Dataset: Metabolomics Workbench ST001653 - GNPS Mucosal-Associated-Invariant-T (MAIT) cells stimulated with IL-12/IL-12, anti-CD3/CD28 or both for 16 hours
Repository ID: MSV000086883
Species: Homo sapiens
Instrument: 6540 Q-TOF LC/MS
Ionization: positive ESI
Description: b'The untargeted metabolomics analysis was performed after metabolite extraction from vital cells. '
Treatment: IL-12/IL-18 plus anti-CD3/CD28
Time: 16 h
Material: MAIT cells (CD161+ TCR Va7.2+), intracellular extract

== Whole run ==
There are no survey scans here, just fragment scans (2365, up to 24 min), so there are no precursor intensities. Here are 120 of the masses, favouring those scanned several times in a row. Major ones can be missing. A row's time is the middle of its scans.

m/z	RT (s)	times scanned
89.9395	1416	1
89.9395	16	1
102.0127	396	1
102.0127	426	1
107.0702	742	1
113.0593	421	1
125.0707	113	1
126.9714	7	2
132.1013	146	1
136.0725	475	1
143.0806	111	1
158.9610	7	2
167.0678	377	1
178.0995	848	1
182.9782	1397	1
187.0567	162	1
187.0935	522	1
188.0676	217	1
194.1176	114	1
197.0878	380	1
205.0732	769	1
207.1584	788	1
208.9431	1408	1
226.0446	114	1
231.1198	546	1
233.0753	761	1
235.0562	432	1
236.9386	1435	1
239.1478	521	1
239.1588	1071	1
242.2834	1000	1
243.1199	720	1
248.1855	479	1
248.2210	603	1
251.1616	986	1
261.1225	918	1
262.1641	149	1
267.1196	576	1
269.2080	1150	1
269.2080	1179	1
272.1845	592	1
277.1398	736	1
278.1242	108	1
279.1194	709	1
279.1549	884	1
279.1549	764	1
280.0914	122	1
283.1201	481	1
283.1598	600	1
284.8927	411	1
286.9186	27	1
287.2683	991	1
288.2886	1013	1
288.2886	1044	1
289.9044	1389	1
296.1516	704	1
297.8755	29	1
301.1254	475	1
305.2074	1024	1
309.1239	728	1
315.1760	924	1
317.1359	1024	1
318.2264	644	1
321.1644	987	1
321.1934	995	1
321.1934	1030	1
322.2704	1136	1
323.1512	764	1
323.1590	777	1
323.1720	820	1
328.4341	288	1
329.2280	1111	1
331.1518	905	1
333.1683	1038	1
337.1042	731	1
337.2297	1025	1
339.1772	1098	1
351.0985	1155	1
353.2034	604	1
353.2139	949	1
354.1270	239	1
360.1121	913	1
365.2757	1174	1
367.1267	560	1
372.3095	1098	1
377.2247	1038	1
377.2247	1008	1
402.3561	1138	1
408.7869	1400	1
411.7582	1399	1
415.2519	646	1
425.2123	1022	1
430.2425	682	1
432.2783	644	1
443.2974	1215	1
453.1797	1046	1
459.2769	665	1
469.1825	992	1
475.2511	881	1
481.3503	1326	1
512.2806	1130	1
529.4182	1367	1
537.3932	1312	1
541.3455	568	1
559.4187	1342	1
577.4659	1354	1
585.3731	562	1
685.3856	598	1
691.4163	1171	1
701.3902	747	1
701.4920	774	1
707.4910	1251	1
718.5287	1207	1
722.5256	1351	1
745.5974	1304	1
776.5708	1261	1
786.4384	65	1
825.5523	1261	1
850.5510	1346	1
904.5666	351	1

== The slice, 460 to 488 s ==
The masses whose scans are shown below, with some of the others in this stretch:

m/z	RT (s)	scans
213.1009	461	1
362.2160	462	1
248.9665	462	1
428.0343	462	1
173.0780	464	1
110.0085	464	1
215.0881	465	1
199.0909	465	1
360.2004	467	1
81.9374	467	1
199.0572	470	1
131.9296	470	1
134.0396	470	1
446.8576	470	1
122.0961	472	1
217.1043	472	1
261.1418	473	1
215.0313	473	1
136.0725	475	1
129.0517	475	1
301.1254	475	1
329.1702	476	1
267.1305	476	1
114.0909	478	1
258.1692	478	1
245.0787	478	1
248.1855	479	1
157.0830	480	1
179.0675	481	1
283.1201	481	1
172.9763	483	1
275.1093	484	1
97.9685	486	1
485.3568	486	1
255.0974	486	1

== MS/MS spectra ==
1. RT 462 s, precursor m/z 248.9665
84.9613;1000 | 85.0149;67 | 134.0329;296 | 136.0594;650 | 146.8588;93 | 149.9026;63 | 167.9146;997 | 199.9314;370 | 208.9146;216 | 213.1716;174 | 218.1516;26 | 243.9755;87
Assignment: Likely inorganic or metal-containing ion. Estimated probability 0.65.

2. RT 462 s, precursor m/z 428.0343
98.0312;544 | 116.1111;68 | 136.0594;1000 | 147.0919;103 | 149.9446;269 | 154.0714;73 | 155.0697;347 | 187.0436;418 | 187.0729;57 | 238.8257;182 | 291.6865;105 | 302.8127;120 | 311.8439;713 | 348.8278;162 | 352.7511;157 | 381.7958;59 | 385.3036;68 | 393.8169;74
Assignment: Tentative composition C10H16N5O10P2+. A better scan would help confirm this. Much of the strong signal is not assigned to this ion.

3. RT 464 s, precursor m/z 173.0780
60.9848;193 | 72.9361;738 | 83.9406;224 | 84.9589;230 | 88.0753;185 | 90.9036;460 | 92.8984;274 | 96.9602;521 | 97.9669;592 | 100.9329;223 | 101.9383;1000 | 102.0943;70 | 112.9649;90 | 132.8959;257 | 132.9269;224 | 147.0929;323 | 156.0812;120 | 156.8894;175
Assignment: Likely inorganic or metal-containing ion. A better scan would help confirm this. Estimated probability 0.78.

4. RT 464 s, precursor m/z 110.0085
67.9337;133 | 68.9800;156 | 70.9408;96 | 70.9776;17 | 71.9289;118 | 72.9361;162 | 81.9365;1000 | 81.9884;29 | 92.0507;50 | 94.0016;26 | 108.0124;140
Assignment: Likely inorganic or metal-containing ion. A better scan would help confirm this. Estimated probability 0.78.

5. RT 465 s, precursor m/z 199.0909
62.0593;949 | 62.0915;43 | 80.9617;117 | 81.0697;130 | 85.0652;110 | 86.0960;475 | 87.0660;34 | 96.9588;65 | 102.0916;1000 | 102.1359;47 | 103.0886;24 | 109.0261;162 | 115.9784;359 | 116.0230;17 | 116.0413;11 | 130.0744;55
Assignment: Ranked ion formulas (unconfirmed): C9H15N2OS+ 0.11. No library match.

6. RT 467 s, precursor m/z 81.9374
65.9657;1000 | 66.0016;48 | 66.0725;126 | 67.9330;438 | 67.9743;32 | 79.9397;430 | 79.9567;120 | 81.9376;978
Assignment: Likely inorganic or metal-containing ion. Estimated probability 0.65.

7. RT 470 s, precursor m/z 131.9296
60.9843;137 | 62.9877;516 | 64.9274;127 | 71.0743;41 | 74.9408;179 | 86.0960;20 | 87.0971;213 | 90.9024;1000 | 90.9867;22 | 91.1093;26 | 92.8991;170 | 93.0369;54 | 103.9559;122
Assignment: Likely inorganic or metal-containing ion. Estimated probability 0.65.

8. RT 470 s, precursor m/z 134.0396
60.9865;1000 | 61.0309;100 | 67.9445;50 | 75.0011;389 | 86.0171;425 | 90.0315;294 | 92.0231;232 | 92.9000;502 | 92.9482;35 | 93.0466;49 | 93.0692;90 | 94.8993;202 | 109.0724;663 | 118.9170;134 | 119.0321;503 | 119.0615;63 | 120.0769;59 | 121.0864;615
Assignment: No confident formula. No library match.

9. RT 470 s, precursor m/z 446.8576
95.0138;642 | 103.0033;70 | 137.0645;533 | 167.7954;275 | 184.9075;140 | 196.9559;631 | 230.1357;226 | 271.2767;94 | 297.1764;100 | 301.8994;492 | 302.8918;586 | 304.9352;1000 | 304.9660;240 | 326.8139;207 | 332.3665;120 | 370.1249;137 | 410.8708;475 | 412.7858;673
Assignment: Likely inorganic or metal-containing ion. Estimated probability 0.65.

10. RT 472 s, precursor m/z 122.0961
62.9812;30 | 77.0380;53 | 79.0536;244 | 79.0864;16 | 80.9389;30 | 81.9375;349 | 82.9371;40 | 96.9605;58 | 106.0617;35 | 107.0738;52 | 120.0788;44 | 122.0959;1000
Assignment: C8H12N+; most likely C8H11N as [M+H]+. No structure assigned.

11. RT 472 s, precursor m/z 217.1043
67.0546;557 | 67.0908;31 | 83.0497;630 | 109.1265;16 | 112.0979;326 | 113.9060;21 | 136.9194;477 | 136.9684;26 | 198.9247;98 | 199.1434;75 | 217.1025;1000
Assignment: No confident formula. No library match.

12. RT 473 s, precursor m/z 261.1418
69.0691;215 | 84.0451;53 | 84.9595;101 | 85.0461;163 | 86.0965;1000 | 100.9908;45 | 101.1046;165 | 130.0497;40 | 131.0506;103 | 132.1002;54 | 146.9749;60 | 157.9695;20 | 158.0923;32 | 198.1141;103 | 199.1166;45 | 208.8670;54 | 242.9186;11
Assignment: Ranked ion formulas (unconfirmed): C15H21N2S+ 0.27. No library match.

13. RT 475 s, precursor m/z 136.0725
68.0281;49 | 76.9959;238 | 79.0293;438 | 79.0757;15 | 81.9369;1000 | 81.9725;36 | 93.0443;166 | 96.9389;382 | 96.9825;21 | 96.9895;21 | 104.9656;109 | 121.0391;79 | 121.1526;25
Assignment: No confident formula. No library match.

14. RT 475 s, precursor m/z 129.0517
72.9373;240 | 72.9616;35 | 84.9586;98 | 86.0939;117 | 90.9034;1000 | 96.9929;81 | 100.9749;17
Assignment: Likely inorganic or metal-containing ion. A better scan would help confirm this. Estimated probability 0.69.

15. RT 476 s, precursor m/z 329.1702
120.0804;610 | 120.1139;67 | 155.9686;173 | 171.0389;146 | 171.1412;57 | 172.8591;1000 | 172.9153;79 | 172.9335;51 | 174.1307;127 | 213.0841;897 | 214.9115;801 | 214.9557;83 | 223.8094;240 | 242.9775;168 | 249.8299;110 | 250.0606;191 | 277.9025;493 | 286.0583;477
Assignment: No confident formula. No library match.

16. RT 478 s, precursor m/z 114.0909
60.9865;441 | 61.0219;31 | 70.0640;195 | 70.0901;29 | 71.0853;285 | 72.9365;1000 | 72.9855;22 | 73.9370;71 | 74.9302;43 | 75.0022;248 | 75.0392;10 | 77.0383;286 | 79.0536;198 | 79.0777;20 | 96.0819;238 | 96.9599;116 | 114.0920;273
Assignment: Tentative composition C6H12NO+. Much of the strong signal is not assigned to this ion.

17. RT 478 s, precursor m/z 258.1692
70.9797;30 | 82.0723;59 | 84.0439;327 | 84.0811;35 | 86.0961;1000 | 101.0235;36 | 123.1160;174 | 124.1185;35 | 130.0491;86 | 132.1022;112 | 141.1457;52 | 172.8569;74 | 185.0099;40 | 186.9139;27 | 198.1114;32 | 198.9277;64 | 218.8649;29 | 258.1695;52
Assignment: Tentative composition C13H24NO4+. A better scan would help confirm this. Estimated probability 0.86.
Peak assignments:
  84.0439: C4H6NO+
  86.0961: C5H12N+
  123.1160: C9H15+
  130.0491: C5H8NO3+
  132.1022: C6H14NO2+
  258.1695: C13H24NO4+ (precursor)

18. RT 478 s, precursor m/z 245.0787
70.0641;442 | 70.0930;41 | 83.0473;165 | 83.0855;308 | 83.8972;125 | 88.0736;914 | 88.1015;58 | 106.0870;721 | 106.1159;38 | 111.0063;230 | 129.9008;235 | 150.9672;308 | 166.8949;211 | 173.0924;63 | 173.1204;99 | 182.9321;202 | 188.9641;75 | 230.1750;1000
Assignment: No confident formula. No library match.

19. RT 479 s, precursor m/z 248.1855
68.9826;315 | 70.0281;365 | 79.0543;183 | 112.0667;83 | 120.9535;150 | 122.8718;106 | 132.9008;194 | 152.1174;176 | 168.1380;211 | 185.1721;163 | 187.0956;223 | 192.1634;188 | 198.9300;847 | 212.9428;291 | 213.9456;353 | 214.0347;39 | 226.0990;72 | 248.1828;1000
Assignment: No confident formula. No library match.

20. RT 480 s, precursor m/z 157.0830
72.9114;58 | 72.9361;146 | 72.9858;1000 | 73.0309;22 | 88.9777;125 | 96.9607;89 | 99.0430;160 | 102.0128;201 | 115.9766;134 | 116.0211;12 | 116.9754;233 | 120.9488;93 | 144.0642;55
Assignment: Likely inorganic or metal-containing ion. Estimated probability 0.80.

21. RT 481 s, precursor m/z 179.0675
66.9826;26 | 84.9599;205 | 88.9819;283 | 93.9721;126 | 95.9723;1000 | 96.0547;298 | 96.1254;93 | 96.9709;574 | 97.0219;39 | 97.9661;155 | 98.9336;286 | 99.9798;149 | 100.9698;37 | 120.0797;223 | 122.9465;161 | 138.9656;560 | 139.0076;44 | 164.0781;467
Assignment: No confident formula. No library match.

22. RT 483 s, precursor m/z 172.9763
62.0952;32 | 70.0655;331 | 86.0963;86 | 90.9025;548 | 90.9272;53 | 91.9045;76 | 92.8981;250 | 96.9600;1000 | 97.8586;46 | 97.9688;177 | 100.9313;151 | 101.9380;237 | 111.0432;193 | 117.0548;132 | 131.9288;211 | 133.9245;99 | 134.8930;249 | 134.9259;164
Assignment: Likely inorganic or metal-containing ion. Estimated probability 0.80.

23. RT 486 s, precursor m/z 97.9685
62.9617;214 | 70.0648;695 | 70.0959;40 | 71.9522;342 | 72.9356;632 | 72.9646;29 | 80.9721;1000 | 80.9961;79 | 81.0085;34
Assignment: Likely inorganic or metal-containing ion. Estimated probability 0.80.

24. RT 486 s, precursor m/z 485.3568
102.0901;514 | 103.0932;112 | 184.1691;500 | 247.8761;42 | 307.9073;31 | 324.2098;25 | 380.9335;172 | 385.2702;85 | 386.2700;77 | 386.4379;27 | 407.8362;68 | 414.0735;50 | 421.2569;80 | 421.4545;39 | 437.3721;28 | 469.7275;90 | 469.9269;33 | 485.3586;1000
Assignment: Tentative composition C26H49N2O6+. A better scan would help confirm this.

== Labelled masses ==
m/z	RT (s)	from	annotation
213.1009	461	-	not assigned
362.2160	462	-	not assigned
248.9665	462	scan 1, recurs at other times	probably an inorganic or metal-containing ion (perhaps background, or a peak's tail)
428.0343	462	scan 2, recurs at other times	tentatively C10H16N5O10P2+ (the spectrum may be mixed) (perhaps background, or a peak's tail)
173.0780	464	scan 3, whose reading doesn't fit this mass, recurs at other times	not assigned (perhaps background, or a peak's tail)
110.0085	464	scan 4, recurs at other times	probably an inorganic or metal-containing ion (perhaps background, or a peak's tail)
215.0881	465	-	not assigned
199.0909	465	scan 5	not assigned
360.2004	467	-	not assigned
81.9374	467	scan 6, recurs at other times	probably an inorganic or metal-containing ion (perhaps background, or a peak's tail)
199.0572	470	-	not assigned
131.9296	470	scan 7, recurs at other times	probably an inorganic or metal-containing ion (perhaps background, or a peak's tail)
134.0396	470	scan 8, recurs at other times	not assigned (perhaps background, or a peak's tail)
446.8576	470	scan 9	probably an inorganic or metal-containing ion
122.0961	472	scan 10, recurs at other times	probably C8H11N [M+H]+ (perhaps background, or a peak's tail)
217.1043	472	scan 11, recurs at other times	not assigned (perhaps background, or a peak's tail)
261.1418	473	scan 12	not assigned
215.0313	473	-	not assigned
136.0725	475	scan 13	not assigned
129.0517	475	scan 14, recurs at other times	probably an inorganic or metal-containing ion (perhaps background, or a peak's tail)
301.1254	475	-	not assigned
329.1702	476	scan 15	not assigned
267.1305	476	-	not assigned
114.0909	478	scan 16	tentatively C6H12NO+ (the spectrum may be mixed)
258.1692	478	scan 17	tentatively C13H24NO4+
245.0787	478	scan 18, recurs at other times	not assigned (perhaps background, or a peak's tail)
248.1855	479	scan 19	not assigned
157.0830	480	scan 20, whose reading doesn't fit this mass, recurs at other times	not assigned (perhaps background, or a peak's tail)
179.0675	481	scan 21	not assigned
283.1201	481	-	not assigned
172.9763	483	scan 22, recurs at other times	probably an inorganic or metal-containing ion (perhaps background, or a peak's tail)
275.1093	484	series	probably a PEG-type polymer or detergent, in a series with steps of C2H4O
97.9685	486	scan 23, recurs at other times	probably an inorganic or metal-containing ion (perhaps background, or a peak's tail)
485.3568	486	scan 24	tentatively C26H49N2O6+
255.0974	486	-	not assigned